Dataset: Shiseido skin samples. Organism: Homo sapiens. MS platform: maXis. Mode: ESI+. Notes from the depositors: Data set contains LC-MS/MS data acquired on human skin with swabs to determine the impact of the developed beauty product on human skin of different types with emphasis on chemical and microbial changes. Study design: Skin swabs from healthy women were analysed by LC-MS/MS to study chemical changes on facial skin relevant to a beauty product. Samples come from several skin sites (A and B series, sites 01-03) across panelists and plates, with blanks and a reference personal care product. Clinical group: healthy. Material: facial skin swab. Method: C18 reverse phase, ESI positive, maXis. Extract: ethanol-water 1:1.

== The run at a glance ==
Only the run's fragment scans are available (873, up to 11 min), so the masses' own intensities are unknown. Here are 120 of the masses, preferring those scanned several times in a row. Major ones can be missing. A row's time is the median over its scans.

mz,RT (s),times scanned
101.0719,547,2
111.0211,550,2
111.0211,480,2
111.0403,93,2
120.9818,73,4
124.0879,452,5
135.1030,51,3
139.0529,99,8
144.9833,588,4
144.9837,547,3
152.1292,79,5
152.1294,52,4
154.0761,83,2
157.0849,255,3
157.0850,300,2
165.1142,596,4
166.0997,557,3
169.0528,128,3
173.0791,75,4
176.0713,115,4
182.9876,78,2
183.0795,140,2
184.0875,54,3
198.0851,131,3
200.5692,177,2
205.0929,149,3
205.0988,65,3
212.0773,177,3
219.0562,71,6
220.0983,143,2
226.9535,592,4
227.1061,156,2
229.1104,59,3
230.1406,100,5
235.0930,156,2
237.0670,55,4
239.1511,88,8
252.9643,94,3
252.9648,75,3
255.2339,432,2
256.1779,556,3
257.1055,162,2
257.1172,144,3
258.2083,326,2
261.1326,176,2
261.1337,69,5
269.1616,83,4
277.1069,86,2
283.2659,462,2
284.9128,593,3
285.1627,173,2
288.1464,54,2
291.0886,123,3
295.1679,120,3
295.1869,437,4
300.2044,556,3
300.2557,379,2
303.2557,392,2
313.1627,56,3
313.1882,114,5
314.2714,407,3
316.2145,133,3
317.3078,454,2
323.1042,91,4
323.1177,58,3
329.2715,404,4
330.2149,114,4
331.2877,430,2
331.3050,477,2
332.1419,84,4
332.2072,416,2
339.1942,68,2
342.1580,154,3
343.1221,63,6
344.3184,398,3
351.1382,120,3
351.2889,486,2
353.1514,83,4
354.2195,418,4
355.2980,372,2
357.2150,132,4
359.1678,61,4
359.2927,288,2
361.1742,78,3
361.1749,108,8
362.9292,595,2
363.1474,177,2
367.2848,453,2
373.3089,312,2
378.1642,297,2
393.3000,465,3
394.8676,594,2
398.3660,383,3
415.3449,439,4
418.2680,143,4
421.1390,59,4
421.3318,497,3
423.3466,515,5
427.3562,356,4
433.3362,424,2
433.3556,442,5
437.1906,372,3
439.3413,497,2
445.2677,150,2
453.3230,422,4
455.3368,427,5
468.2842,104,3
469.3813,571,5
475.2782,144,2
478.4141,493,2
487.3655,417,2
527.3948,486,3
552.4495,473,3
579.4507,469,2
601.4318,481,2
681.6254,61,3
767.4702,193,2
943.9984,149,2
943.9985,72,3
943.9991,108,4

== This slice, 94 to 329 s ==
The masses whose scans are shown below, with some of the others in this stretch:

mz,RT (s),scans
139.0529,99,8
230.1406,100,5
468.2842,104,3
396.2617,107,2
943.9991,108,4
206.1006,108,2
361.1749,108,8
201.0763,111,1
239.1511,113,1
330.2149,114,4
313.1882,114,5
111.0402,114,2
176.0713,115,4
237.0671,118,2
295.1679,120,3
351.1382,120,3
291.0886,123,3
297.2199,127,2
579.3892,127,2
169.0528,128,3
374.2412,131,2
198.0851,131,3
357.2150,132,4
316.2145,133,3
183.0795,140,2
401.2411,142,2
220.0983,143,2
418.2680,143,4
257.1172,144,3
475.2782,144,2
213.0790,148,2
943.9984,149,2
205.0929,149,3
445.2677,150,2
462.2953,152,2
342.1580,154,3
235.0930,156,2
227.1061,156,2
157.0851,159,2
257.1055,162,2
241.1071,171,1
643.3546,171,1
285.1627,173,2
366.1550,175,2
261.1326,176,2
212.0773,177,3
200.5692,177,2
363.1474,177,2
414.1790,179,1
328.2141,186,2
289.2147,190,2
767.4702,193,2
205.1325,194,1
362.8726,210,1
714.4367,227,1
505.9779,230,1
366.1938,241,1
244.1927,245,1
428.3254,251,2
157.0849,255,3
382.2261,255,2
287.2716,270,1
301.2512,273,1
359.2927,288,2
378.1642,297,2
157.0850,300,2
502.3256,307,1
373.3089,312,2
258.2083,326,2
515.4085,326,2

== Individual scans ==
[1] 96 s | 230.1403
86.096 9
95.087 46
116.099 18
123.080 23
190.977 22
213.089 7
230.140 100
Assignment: Likely formula C11H19NO4 ([M+H]+, ion C11H20NO4+). This scan alone may not settle the call. (p = 0.75).
Fragment ions: 86.096: C5H12N+ (loss of C6H8O4); 95.087: C7H11+ (loss of C4H9NO4); 123.080: C8H11O+ (loss of C3H9NO3); 230.140: C11H20NO4+ (precursor)

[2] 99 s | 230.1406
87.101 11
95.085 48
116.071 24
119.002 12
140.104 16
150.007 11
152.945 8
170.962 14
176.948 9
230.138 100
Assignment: Best ion formula, uncertain: C11H20NO4+. This scan alone may not settle the call.

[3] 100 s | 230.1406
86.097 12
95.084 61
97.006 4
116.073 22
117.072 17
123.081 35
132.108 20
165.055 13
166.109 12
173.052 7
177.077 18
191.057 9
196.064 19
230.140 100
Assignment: Best ion formula, uncertain: C11H20NO4+. This scan alone may not settle the call.

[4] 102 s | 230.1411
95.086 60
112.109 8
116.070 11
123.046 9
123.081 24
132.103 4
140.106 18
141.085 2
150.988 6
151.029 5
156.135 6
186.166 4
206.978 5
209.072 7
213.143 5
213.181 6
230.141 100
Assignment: Likely formula C11H19NO4 ([M+H]+, ion C11H20NO4+). (p = 0.76).
Fragment ions: 95.086: C7H11+ (loss of C4H9NO4); 116.070: C5H10NO2+ (loss of C6H10O2); 123.046: C7H7O2+; 123.081: C8H11O+ (loss of C3H9NO3); 132.103: C6H14NO2+ (loss of C5H6O2); 140.106: C8H14NO+ (loss of C3H6O3); 230.141: C11H20NO4+ (precursor)

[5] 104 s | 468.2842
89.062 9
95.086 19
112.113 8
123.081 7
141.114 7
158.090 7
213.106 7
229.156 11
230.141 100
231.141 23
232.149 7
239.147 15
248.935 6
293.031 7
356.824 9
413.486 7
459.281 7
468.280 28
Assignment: Small ions: 112.113 C7H14N+, 89.062 C4H9O2+.

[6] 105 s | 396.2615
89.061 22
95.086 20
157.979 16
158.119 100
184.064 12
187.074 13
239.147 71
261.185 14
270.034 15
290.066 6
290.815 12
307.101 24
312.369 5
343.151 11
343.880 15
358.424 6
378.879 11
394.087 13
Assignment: Small ions: 89.061 C4H9O2+. Formula candidates: C18H38NO8+ 0.14.

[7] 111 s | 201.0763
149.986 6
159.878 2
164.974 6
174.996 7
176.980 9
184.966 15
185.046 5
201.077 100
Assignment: Likely inorganic or metal-containing ion. This scan alone may not settle the call. (p = 0.77)

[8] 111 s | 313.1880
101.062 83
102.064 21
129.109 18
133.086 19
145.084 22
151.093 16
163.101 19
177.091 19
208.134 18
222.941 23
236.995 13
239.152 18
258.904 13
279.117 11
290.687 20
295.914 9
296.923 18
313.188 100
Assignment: Composition C13H29O8+; not identified further. This scan alone may not settle the call. Some main peaks are unassigned, so the spectrum may be mixed.

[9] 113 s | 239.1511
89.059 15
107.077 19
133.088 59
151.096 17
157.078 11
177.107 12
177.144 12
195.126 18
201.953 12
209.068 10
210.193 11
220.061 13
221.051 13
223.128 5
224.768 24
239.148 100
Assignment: Best ion formula, uncertain: C10H23O6+. This scan alone may not settle the call. Some main peaks are unassigned, so the spectrum may be mixed.

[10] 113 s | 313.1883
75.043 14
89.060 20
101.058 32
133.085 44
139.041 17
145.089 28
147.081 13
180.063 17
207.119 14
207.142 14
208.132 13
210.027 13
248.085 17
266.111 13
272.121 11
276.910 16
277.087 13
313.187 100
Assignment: Composition C13H29O8+; not identified further. This scan alone may not settle the call.

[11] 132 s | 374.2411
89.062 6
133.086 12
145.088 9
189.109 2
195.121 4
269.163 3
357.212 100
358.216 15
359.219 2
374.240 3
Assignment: Likely formula C15H32O9 ([M+NH4]+, ion C15H36NO9+). (p = 0.97). Class: Glycerolipids.
Chance of each structure for C15H32O9 [M+NH4]+: OCCOCCOCCOCCOCC(O)COCCOCCO (in silico): 0.06; 1,3-bis[2-[2-(2-hydroxyethoxy)ethoxy]ethoxy]propan-2-ol, OCCOCCOCCOCC(O)COCCOCCOCCO: 0.05; OCCOCCOCCOCCOCCOCC(O)COCCO (in silico): 0.03; other: 0.86
Fragment ions: 133.086: C6H13O3+; 145.088: C7H13O3+; 195.121: C8H19O5+ (loss of C7H17NO4); 357.212: C15H33O9+ (loss of NH3); 374.240: C15H36NO9+ (precursor)

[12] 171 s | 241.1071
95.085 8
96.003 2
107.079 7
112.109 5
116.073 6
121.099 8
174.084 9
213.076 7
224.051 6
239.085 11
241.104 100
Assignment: Mass differences fit C2H4 to 213.076. Small ions: 116.073 C5H10NO2+.

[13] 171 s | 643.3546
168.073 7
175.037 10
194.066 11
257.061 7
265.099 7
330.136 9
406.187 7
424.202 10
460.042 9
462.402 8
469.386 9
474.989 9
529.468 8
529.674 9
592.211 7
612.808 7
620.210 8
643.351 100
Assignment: Best ion formula, uncertain: C27H56NaO15+. This ion alone may not settle the call.

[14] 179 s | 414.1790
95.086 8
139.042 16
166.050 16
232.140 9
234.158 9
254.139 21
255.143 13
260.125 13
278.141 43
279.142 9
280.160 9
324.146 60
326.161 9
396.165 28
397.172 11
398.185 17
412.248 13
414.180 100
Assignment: Unknown.

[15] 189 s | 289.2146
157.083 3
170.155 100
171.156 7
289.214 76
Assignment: Likely formula C14H28N2O4 ([M+H]+, ion C14H29N2O4+). (p = 0.97).
Chance of each structure for C14H28N2O4 [M+H]+: 2-[2-hydroxyethyl-[2-(octanoylamino)ethyl]amino]acetic acid, CCCCCCCC(=O)NCCN(CCO)CC(=O)O: 0.46; other: 0.54
Fragment ions: 170.155: C10H20NO+ (loss of C4H9NO3); 289.214: C14H29N2O4+ (precursor)

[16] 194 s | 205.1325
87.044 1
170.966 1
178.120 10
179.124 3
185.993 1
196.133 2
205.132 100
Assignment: Composition C10H18N2NaO+; not identified further. (p = 0.94).
Fragment ions: 178.120: C9H17NNaO+ (loss of HCN); 205.132: C10H18N2NaO+ (precursor)

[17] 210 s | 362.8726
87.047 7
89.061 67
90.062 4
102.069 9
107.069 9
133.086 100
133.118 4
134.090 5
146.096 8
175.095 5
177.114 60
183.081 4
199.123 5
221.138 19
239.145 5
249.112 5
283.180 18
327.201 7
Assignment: Small ions: 107.069 C4H11O3+, 89.061 C4H9O2+.

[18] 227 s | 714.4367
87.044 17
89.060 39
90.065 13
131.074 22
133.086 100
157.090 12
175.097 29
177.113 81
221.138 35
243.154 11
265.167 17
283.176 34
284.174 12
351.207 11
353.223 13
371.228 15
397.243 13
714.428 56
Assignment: Small ions: 89.060 C4H9O2+, 87.044 C4H7O2+.

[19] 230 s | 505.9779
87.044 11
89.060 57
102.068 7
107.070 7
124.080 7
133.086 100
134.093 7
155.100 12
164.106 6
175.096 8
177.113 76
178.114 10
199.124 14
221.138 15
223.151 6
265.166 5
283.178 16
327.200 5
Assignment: Small ions: 89.060 C4H9O2+, 87.044 C4H7O2+.

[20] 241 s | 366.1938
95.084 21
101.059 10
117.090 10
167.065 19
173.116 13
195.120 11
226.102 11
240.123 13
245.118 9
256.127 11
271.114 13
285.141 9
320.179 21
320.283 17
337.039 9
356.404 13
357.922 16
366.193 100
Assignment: No confident match or formula.

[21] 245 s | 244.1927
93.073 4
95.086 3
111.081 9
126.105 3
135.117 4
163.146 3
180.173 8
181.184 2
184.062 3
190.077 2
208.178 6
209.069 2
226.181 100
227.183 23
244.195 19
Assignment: Likely formula C13H25NO3 ([M+H]+, ion C13H26NO3+). (p = 0.97).
Fragment ions: 111.081: C7H11O+ (loss of C6H15NO2); 135.117: C10H15+; 180.173: C12H22N+ (loss of CH2O2 + H2O); 226.181: C13H24NO2+ (loss of H2O)

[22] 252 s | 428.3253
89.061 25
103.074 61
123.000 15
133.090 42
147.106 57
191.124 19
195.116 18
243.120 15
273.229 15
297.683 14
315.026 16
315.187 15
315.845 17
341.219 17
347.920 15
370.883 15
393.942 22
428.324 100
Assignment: Small ions: 89.061 C4H9O2+.

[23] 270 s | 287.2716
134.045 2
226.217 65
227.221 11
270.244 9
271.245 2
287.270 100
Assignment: Likely formula C16H34N2O2 ([M+H]+, ion C16H35N2O2+). (p = 0.99).
Chance of each structure for C16H34N2O2 [M+H]+: N-[2-(2-hydroxyethylamino)ethyl]dodecanamide, CCCCCCCCCCCC(=O)NCCNCCO: 0.47; N-(2-aminoethyl)-N-(2-hydroxyethyl)dodecanamide, CCCCCCCCCCCC(=O)N(CCN)CCO: 0.05; other: 0.48
Fragment ions: 226.217: C14H28NO+ (loss of C2H7NO); 270.244: C16H32NO2+ (loss of NH3); 287.270: C16H35N2O2+ (precursor)

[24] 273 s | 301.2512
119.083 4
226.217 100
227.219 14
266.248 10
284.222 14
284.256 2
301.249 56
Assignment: Likely formula C16H32N2O3 ([M+H]+, ion C16H33N2O3+). (p = 0.99).
Chance of each structure for C16H32N2O3 [M+H]+: 2-[2-(dodecanoylamino)ethylamino]acetic acid, CCCCCCCCCCCC(=O)NCCNCC(=O)O: 0.15; other: 0.85
Fragment ions: 119.083: C4H11N2O2+ (loss of C12H22O); 226.217: C14H28NO+ (loss of C2H5NO2); 284.222: C16H30NO3+ (loss of NH3); 301.249: C16H33N2O3+ (precursor)

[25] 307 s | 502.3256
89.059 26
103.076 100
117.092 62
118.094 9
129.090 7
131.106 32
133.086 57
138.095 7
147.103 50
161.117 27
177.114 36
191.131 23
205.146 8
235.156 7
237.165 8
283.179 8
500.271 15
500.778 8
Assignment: Composition C22H48NO11+; not identified further. (p = 0.98).
Fragment ions: 89.059: C4H9O2+; 103.076: C5H11O2+; 117.092: C6H13O2+; 129.090: C7H13O2+; 131.106: C7H15O2+; 133.086: C6H13O3+; 147.103: C7H15O3+; 161.117: C8H17O3+; 177.114: C8H17O4+; 235.156: C11H23O5+; 237.165: C18H21+

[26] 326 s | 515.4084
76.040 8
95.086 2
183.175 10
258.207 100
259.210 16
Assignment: Composition C28H55N2O6+; not identified further. (p = 0.99). Class: Carboxylic acids and derivatives.
Fragment ions: 76.040: C2H6NO2+; 183.175: C12H23O+; 258.207: C14H28NO3+

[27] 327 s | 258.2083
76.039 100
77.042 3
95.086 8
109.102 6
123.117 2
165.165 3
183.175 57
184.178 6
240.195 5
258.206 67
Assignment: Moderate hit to N-Lauroylglycine, C(CCCCCCCC)CCC(=O)NCC(=O)O; C14H27NO3 as [M+H]+. The formula is firmer than the structure. The spectrum does not place double bonds or branches. Class: Organic acids and derivatives > Carboxylic acids and derivatives.
Fragment ions: 76.039: C2H6NO2+ (loss of C12H22O); 95.086: C7H11+ (loss of C7H17NO3); 109.102: C8H13+ (loss of C6H15NO3); 123.117: C9H15+ (loss of C5H13NO3); 183.175: C12H23O+ (loss of C2H5NO2); 258.206: C14H28NO3+ (precursor)

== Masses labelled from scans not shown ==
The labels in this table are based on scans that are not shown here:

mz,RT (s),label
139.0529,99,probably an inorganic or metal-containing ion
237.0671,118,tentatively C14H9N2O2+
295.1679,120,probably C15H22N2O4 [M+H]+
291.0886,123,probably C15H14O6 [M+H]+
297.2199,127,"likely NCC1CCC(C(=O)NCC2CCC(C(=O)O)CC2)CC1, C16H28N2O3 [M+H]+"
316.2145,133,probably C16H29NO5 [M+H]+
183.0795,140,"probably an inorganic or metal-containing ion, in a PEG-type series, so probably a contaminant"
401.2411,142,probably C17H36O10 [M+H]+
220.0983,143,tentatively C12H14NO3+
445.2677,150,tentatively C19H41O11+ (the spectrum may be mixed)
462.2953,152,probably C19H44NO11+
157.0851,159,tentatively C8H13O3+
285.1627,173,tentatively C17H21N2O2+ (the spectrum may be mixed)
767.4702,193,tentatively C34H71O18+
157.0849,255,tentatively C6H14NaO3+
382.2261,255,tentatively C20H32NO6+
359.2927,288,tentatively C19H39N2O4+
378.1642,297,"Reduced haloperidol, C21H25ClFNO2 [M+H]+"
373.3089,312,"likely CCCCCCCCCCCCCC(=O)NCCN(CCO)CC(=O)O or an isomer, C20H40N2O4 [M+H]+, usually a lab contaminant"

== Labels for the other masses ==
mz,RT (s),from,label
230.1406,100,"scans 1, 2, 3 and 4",probably C11H19NO4 [M+H]+
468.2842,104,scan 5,unknown
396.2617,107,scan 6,unknown
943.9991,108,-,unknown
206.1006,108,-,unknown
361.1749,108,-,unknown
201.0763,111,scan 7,probably an inorganic or metal-containing ion
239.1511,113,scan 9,tentatively C10H23O6+ (the spectrum may be mixed)
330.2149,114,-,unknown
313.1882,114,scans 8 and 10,probably C13H29O8+ (the spectrum may be mixed)
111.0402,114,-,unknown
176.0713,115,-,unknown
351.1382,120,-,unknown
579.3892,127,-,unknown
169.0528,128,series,"likely an ethoxylated polymer, in a series with steps of C2H4O"
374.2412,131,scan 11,probably C15H32O9 [M+NH4]+
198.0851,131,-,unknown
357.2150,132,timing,probably [M+H]+ of the molecule that gives 374.2412 (C15H32O9)
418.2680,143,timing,probably [M+NH4]+ of the molecule that gives 401.2411 (C17H36O10)
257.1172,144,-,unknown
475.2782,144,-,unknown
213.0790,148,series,"likely an ethoxylated polymer, in a series with steps of C2H4O"
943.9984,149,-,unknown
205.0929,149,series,"likely an ethoxylated polymer, in a series with steps of C2H4O"
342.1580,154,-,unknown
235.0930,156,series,"likely an ethoxylated polymer, in a series with steps of C2H4O"
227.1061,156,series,"likely an ethoxylated polymer, in a series with steps of C2H4O"
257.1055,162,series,"likely an ethoxylated polymer, in a series with steps of C2H4O"
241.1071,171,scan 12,unknown
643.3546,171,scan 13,tentatively C27H56NaO15+
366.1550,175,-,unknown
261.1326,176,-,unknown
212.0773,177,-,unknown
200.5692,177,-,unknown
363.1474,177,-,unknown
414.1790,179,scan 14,unknown
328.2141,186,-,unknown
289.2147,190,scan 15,probably C14H28N2O4 [M+H]+
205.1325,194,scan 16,C10H18N2NaO+
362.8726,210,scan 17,unknown
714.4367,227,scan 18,unknown
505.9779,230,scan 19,unknown
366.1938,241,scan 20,unknown
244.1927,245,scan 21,probably C13H25NO3 [M+H]+
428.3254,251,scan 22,unknown
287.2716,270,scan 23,probably C16H34N2O2 [M+H]+
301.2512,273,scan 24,probably C16H32N2O3 [M+H]+
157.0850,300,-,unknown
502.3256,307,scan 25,C22H48NO11+
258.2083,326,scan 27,"tentatively N-Lauroylglycine or an isomer, C14H27NO3 [M+H]+"
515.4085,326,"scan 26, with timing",probably [2M+H]+ of the molecule that gives 258.2083 (tentatively N-Lauroylglycine or an isomer)

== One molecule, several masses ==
- At 131 s, 2 masses probably come from one molecule, C15H32O9: 374.2412 [M+NH4]+ and 357.2150 [M+H]+.
- At 142 s, 2 masses probably come from one molecule, C17H36O10: 401.2411 [M+H]+ and 418.2680 [M+NH4]+.
- At 326 s, 2 masses probably come from one molecule, tentatively N-Lauroylglycine or an isomer (C14H27NO3): 258.2083 [M+H]+ and 515.4085 [2M+H]+.